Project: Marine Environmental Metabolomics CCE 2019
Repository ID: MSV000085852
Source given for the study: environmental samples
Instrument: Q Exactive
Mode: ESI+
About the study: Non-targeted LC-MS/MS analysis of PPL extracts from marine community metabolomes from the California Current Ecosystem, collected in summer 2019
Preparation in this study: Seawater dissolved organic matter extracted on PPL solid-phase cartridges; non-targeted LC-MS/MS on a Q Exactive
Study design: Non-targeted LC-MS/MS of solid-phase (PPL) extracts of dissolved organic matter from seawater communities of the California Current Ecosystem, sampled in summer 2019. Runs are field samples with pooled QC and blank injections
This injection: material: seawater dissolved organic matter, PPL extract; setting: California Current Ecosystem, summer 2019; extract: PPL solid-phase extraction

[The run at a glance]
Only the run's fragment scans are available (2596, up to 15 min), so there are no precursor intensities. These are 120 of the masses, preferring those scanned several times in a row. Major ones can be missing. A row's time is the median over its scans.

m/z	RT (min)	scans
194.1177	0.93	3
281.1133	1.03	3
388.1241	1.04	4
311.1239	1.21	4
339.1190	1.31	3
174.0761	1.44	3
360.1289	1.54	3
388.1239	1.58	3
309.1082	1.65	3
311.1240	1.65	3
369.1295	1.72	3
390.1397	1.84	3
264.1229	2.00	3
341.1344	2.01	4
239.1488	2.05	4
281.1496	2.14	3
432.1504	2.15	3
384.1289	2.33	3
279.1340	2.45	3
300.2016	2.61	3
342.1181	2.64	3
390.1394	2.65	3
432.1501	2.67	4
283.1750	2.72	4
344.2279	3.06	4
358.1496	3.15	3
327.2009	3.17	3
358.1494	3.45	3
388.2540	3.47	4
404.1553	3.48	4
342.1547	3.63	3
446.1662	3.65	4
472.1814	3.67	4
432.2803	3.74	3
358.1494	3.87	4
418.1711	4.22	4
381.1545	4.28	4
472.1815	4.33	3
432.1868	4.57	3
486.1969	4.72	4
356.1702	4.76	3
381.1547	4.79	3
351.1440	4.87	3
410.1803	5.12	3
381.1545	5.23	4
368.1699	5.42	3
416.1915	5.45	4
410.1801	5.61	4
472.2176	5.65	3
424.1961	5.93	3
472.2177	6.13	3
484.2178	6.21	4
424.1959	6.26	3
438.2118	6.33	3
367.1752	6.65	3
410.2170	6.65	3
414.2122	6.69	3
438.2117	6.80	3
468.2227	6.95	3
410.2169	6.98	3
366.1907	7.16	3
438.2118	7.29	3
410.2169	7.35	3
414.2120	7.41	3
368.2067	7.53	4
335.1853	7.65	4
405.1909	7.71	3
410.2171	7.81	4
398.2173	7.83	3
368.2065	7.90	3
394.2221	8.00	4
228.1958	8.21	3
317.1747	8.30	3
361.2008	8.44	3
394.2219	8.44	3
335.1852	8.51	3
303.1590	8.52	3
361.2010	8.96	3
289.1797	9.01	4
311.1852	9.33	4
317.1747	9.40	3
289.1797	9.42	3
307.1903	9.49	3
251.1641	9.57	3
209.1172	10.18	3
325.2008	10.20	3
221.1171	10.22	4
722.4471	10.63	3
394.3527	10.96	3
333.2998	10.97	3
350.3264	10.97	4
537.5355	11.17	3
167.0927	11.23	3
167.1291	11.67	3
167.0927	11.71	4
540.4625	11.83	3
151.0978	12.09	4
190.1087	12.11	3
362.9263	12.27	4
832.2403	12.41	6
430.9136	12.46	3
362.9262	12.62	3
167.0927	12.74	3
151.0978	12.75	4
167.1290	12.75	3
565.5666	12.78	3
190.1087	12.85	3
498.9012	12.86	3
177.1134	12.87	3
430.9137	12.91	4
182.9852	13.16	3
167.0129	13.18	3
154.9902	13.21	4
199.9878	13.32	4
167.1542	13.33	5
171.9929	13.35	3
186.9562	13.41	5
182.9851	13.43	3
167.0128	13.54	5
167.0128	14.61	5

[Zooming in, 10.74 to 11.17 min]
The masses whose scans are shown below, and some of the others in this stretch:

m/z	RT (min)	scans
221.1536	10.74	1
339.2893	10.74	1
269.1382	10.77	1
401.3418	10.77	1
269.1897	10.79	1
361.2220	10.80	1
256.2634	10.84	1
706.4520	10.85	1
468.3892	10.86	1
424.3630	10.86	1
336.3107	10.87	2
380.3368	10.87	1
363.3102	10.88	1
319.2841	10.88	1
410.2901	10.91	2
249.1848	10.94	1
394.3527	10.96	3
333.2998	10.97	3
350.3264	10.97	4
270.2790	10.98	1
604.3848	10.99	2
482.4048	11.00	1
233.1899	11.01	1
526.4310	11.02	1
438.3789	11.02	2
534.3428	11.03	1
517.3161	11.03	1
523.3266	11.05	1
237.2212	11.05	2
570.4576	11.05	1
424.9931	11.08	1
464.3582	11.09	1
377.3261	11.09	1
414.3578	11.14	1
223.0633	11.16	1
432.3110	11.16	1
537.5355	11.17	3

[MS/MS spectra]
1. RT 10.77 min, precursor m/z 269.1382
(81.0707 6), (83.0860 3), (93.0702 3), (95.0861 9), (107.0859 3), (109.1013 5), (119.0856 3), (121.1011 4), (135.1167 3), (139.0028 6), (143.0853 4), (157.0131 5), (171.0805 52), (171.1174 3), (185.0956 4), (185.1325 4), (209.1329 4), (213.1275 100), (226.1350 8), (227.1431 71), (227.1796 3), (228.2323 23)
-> Composition C14H21O5+; not identified further. This scan alone may not settle the call. Much of the strong signal is not assigned to this ion.

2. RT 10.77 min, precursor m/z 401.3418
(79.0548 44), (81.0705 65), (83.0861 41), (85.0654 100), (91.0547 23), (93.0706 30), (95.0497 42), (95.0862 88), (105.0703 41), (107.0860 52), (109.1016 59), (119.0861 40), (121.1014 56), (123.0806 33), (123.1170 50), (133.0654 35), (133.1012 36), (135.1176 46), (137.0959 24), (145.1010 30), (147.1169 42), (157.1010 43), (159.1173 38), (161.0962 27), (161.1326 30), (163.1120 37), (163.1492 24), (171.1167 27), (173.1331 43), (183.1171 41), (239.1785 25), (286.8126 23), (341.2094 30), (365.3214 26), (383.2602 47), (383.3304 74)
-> C27H45O2+; most likely C27H44O2 as [M+H]+. No structure assigned.
Possible structures for C27H44O2 [M+H]+ (probability): alfacalcidol, C=C1C(=CC=C2CCCC3(C)C2CCC3C(C)CCCC(C)C)CC(O)CC1O, p=39%; Calcidiol, C=C1CCC(O)CC1=CC=C1CCCC2(C)C1CCC2C(C)CCCC(C)(C)O, p=11%; 7-Oxocholesterol, CC(C)CCCC(C)C1CCC2C3C(=O)C=C4CC(O)CCC4(C)C3CCC12C, p=9%; cholesta-5,7-dien-3beta,25-diol, CC(CCCC(C)(C)O)C1CCC2C3=CC=C4CC(O)CCC4(C)C3CCC21C, p=5%; none of these, p=36%
Fragment ions: 365.3214 C27H41+; 183.1171 C14H15+; 173.1331 C13H17+; 171.1167 C13H15+; 163.1492 C12H19+; 163.1120 C11H15O+; 161.1326 C12H17+; 161.0962 C11H13O+; 159.1173 C12H15+; 157.1010 C12H13+; 147.1169 C11H15+; 137.0959 C9H13O+; 135.1176 C10H15+; 133.1012 C10H13+; 133.0654 C9H9O+; 123.1170 C9H15+; 123.0806 C8H11O+; 121.1014 C9H13+; 119.0861 C9H11+; 109.1016 C8H13+; 107.0860 C8H11+; 105.0703 C8H9+; 95.0862 C7H11+; 95.0497 C6H7O+; 93.0706 C7H9+; 91.0547 C7H7+; 85.0654 C5H9O+; 83.0861 C6H11+; 81.0705 C6H9+; 79.0548 C6H7+

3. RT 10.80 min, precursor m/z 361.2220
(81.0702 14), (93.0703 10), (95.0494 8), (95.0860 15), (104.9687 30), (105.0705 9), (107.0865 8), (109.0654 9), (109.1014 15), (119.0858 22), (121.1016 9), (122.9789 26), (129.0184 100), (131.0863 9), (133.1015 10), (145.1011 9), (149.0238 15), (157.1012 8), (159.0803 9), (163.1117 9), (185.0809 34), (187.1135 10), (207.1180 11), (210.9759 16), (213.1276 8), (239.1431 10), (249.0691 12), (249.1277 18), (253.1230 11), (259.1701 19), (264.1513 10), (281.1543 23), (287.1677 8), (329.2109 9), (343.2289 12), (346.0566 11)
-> [M+H]+ of C18H32O7; best candidate, uncertain: Tributyl citrate, CCCCOC(=O)CC(O)(CC(=O)OCCCC)C(=O)OCCCC. Class: Carboxylic acids and derivatives.
Possible structures for C18H32O7 [M+H]+ (probability): Tributyl citrate, CCCCOC(=O)CC(O)(CC(=O)OCCCC)C(=O)OCCCC, p=62%; none of these, p=38%
Fragment ions: 259.1701 C17H23O2+; 213.1276 C15H17O+; 185.0809 C9H13O4+; 163.1117 C11H15O+; 159.0803 C11H11O+; 157.1012 C12H13+; 149.0238 C8H5O3+; 133.1015 C10H13+; 131.0863 C10H11+; 129.0184 C5H5O4+; 121.1016 C9H13+; 119.0858 C9H11+; 109.1014 C8H13+; 109.0654 C7H9O+; 107.0865 C8H11+; 105.0705 C8H9+; 95.0860 C7H11+; 95.0494 C6H7O+; 93.0703 C7H9+; 81.0702 C6H9+

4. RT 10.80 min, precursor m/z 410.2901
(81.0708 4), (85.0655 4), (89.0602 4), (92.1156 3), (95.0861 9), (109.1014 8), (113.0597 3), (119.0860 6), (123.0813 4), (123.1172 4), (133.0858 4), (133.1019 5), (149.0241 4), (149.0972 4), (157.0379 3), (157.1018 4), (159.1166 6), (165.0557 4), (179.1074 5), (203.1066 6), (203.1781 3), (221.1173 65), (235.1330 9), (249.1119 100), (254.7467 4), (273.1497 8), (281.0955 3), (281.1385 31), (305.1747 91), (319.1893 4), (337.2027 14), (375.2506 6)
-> C23H40NO5+; most likely C23H36O5 as [M+NH4]+. No structure assigned. Much of the strong signal is not assigned to this ion.

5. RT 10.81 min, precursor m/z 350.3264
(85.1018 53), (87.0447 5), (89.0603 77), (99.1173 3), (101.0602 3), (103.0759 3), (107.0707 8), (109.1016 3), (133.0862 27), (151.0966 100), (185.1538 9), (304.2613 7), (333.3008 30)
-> Tentatively 2-[2-(2-tridecoxyethoxy)ethoxy]ethanol, CCCCCCCCCCCCCOCCOCCOCCO or a related isomer (C19H40O4, [M+NH4]+). Class: Organooxygen compounds.
Fragment ions: 333.3008 C19H41O4+; 185.1538 C11H21O2+; 151.0966 C6H15O4+; 107.0707 C4H11O3+; 87.0447 C4H7O2+; 85.1018 C6H13+

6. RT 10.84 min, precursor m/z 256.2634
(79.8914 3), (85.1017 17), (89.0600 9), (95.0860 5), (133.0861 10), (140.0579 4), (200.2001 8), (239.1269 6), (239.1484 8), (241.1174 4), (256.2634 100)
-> Best ion formula, uncertain: C16H34NO+.

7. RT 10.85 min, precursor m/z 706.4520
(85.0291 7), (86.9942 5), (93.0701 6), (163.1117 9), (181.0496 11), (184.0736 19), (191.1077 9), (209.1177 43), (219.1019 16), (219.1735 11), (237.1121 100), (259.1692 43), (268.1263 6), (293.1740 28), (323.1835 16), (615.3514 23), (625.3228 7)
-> Best ion formula, uncertain: C39H64NO10+.
Fragment ions: 237.1121 C13H17O4+; 219.1019 C13H15O3+; 209.1177 C12H17O3+; 191.1077 C12H15O2+; 181.0496 C9H9O4+; 163.1117 C11H15O+; 93.0701 C7H9+; 85.0291 C4H5O2+

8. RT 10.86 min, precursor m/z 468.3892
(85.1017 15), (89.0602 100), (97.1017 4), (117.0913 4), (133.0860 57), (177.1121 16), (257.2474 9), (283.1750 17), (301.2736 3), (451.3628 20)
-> C24H54NO7+; most likely C24H50O7 as [M+NH4]+. No structure assigned. Class: Organooxygen compounds.
Possible structures for C24H50O7 [M+NH4]+ (probability): Hexaethylene glycol monododecyl ether, CCCCCCCCCCCCOCCOCCOCCOCCOCCOCCO, p=38%; CCCCCCCCCCC(C)OCCOCCOCCOCCOCCOCCO (in silico), p=5%; none of these, p=57%
Fragment ions: 97.1017 C7H13+; 85.1017 C6H13+

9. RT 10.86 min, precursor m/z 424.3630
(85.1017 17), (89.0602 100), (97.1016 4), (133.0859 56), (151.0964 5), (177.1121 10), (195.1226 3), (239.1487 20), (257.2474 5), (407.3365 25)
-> [M+NH4]+ of C22H46O6; probably Laureth-5, CCCCCCCCCCCCOCCOCCOCCOCCOCCO or a near isomer. Class: Organooxygen compounds.
Fragment ions: 151.0964 C6H15O4+; 85.1017 C6H13+

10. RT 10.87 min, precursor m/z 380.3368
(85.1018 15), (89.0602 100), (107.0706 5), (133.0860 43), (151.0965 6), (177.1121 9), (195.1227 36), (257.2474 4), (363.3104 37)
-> [M+NH4]+ of C20H42O5; probably 3,6,9,12-Tetraoxatetracosan-1-ol, CCCCCCCCCCCCOCCOCCOCCOCCO or a near isomer.
Fragment ions: 195.1227 C8H19O5+; 151.0965 C6H15O4+; 107.0706 C4H11O3+; 85.1018 C6H13+

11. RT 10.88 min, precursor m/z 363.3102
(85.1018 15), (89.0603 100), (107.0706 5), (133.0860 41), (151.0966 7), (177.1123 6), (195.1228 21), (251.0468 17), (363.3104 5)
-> Appears at about the same time as scan 10, and the two masses fit one molecule, C20H42O5, as [M+NH4]+ there and [M+H]+ here. Tentatively 3,6,9,12-Tetraoxatetracosan-1-ol, CCCCCCCCCCCCOCCOCCOCCOCCO or a related isomer (C20H42O5, [M+H]+). Class: Organooxygen compounds.
Possible structures for C20H42O5 [M+H]+ (probability): 3,6,9,12-Tetraoxatetracosan-1-ol, CCCCCCCCCCCCOCCOCCOCCOCCO, p=30%; 2-[2-[2-[2-(3-methylundecoxy)ethoxy]ethoxy]ethoxy]ethanol, CCCCCCCCC(C)CCOCCOCCOCCOCCO, p=3%; none of these, p=67%
Fragment ions: 363.3104 precursor; 195.1228 C8H19O5+; 151.0966 C6H15O4+; 107.0706 C4H11O3+; 85.1018 C6H13+

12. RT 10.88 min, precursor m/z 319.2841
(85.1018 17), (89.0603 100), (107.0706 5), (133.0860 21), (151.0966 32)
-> Neutral formula C18H38O4 ([M+H]+); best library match Triethylene Glycol Monododecyl Ether, SMILES C(CCC)CCCCCCCCOCCOCCOCCO. Chain, branch and double-bond positions are not determined.
Fragment ions: 151.0966 C6H15O4+; 107.0706 C4H11O3+; 85.1018 C6H13+

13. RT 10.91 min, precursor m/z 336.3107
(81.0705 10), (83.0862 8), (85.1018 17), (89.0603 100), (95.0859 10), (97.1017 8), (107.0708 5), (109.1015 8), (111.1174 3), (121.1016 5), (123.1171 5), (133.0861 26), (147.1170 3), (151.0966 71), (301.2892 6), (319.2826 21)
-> Elutes with scan 12, and together they fit one molecule, C18H38O4, as [M+H]+ there and [M+NH4]+ here. [M+NH4]+ of C18H38O4; probably Triethylene Glycol Monododecyl Ether, CCCCCCCCCCCCOCCOCCOCCO or a near isomer. Class: Organooxygen compounds.
Fragment ions: 151.0966 C6H15O4+; 123.1171 C9H15+; 121.1016 C9H13+; 109.1015 C8H13+; 107.0708 C4H11O3+; 97.1017 C7H13+; 95.0859 C7H11+; 85.1018 C6H13+; 83.0862 C6H11+; 81.0705 C6H9+

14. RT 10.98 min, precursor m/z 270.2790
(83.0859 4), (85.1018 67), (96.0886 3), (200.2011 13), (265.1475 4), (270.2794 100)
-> C17H36NO+; most likely C17H35NO as [M+H]+. No structure assigned.
Fragment ions: 270.2794 precursor; 200.2011 C12H26NO+; 85.1018 C6H13+; 83.0859 C6H11+

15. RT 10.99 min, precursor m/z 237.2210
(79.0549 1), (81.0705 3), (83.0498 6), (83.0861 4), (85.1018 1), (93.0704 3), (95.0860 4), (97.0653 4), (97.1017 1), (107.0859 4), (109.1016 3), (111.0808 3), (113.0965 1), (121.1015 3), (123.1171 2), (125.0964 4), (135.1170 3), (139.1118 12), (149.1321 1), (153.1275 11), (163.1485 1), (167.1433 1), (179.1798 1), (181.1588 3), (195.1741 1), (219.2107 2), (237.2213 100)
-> Composition C16H29O+; not identified further.
Fragment ions: 237.2213 precursor; 219.2107 C16H27+; 181.1588 C12H21O+; 179.1798 C13H23+; 167.1433 C11H19O+; 163.1485 C12H19+; 153.1275 C10H17O+; 149.1321 C11H17+; 139.1118 C9H15O+; 135.1170 C10H15+; 125.0964 C8H13O+; 123.1171 C9H15+; 121.1015 C9H13+; 113.0965 C7H13O+; 111.0808 C7H11O+; 109.1016 C8H13+; 107.0859 C8H11+; 97.1017 C7H13+; 97.0653 C6H9O+; 95.0860 C7H11+; 93.0704 C7H9+; 85.1018 C6H13+; 83.0861 C6H11+; 83.0498 C5H7O+; 81.0705 C6H9+; 79.0549 C6H7+

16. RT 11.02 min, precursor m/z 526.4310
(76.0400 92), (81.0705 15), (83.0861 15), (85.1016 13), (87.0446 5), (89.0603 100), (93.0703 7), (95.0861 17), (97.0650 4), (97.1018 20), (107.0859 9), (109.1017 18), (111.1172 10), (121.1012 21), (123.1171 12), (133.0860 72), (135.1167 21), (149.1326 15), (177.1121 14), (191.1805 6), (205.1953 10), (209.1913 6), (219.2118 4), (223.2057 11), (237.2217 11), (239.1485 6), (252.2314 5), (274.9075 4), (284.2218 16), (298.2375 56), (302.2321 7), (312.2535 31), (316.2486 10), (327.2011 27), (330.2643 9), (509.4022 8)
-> Composition C27H60NO8+; not identified further. Class: Organooxygen compounds. This scan alone may not settle the call.
Fragment ions: 237.2217 C16H29O+; 223.2057 C15H27O+; 219.2118 C16H27+; 209.1913 C14H25O+; 205.1953 C15H25+; 191.1805 C14H23+; 149.1326 C11H17+; 135.1167 C10H15+; 123.1171 C9H15+; 121.1012 C9H13+; 111.1172 C8H15+; 109.1017 C8H13+; 107.0859 C8H11+; 97.1018 C7H13+; 97.0650 C6H9O+; 95.0861 C7H11+; 93.0703 C7H9+; 87.0446 C4H7O2+; 85.1016 C6H13+; 83.0861 C6H11+; 81.0705 C6H9+

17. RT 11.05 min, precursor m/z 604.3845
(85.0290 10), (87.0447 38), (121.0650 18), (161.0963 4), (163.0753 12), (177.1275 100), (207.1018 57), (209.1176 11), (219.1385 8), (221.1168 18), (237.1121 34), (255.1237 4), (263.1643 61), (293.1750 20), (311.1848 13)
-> [M+NH4]+ of C34H50O8; best candidate, uncertain: Cc1cc(CCC(=O)OCCOCCOCCOC(=O)CCc2cc(C)c(O)c(C(C)(C)C)c2)cc(C(C)(C)C)c1O. Class: Benzene and substituted derivatives.
Possible structures for C34H50O8 [M+NH4]+ (probability): Cc1cc(CCC(=O)OCCOCCOCCOC(=O)CCc2cc(C)c(O)c(C(C)(C)C)c2)cc(C(C)(C)C)c1O, p=66%; Cc1cc(CCC(=O)OCCCOCOCCOC(=O)CCc2cc(C)c(O)c(C(C)(C)C)c2)cc(C(C)(C)C)c1O, p=3%; none of these, p=31%
Fragment ions: 293.1750 C17H25O4+; 263.1643 C16H23O3+; 237.1121 C13H17O4+; 219.1385 C14H19O2+; 209.1176 C12H17O3+; 207.1018 C12H15O3+; 177.1275 C12H17O+; 163.0753 C10H11O2+; 121.0650 C8H9O+; 87.0447 C4H7O2+; 85.0290 C4H5O2+

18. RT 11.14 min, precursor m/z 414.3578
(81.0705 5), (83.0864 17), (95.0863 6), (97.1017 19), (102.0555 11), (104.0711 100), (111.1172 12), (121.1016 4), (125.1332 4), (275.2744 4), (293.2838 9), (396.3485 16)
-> Composition C24H48NO4+; not identified further.
Fragment ions: 396.3485 C24H46NO3+; 121.1016 C9H13+; 111.1172 C8H15+; 104.0711 C4H10NO2+; 102.0555 C4H8NO2+; 97.1017 C7H13+; 95.0863 C7H11+; 83.0864 C6H11+; 81.0705 C6H9+

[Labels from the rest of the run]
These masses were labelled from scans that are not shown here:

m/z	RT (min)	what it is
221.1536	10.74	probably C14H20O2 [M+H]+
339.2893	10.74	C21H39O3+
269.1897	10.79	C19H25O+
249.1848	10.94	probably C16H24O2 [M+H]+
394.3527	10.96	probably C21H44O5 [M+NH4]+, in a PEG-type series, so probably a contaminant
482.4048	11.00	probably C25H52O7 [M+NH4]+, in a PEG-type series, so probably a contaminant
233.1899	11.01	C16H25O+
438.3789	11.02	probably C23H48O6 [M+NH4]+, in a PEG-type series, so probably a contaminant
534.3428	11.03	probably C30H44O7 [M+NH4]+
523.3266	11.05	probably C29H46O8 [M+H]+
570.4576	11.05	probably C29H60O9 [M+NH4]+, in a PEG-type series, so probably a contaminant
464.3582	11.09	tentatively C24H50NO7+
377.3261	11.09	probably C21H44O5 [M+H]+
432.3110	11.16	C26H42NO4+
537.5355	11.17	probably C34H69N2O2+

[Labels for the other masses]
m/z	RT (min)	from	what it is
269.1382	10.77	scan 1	probably C14H21O5+ (the spectrum may be mixed)
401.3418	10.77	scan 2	probably C27H44O2 [M+H]+
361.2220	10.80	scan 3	tentatively Tributyl citrate, C18H32O7 [M+H]+, usually a lab contaminant
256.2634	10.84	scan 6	tentatively C16H34NO+
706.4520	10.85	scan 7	tentatively C39H64NO10+
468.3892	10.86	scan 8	probably C24H50O7 [M+NH4]+, in a PEG-type series, so probably a contaminant
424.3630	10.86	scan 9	likely Laureth-5 or an isomer, C22H46O6 [M+NH4]+, usually a lab contaminant
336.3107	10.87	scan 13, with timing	probably [M+NH4]+ of the molecule that gives 319.2841 (putatively Triethylene Glycol Monododecyl Ether or an isomer), usually a lab contaminant
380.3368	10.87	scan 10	likely 3,6,9,12-Tetraoxatetracosan-1-ol or an isomer, C20H42O5 [M+NH4]+, usually a lab contaminant
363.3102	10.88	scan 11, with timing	probably [M+H]+ of the molecule that gives 380.3368 (likely 3,6,9,12-Tetraoxatetracosan-1-ol or an isomer), usually a lab contaminant
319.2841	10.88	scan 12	putatively Triethylene Glycol Monododecyl Ether or an isomer, C18H38O4 [M+H]+, usually a lab contaminant
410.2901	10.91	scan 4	probably C23H36O5 [M+NH4]+ (the spectrum may be mixed)
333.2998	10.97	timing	probably [M+H]+ of the molecule that gives 350.3264 (tentatively 2-[2-(2-tridecoxyethoxy)ethoxy]ethanol or an isomer), usually a lab contaminant
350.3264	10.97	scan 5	tentatively 2-[2-(2-tridecoxyethoxy)ethoxy]ethanol or an isomer, C19H40O4 [M+NH4]+, usually a lab contaminant
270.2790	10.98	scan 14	probably C17H35NO [M+H]+
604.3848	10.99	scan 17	tentatively Cc1cc(CCC(=O)OCCOCCOCCOC(=O)CCc2cc(C)c(O)c(C(C)(C)C)c2)cc(C(C)(C)C)c1O, C34H50O8 [M+NH4]+, usually a lab contaminant
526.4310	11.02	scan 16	probably C27H60NO8+, in a PEG-type series, so probably a contaminant
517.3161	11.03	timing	probably [M+H]+ of the molecule that gives 534.3428 (C30H44O7)
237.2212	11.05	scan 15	C16H29O+
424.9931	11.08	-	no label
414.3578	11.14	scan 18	C24H48NO4+
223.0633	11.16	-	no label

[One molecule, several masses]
- At 10.87 min, 2 masses probably come from one molecule, likely 3,6,9,12-Tetraoxatetracosan-1-ol or an isomer (C20H42O5), usually a lab contaminant: 380.3368 [M+NH4]+ and 363.3102 [M+H]+.
- At 10.88 min, 2 masses probably come from one molecule, putatively Triethylene Glycol Monododecyl Ether or an isomer (C18H38O4), usually a lab contaminant: 319.2841 [M+H]+ and 336.3107 [M+NH4]+.
- At 10.97 min, 2 masses probably come from one molecule, tentatively 2-[2-(2-tridecoxyethoxy)ethoxy]ethanol or an isomer (C19H40O4), usually a lab contaminant: 350.3264 [M+NH4]+ and 333.2998 [M+H]+.
- At 11.03 min, 2 masses probably come from one molecule, C30H44O7: 534.3428 [M+NH4]+ and 517.3161 [M+H]+.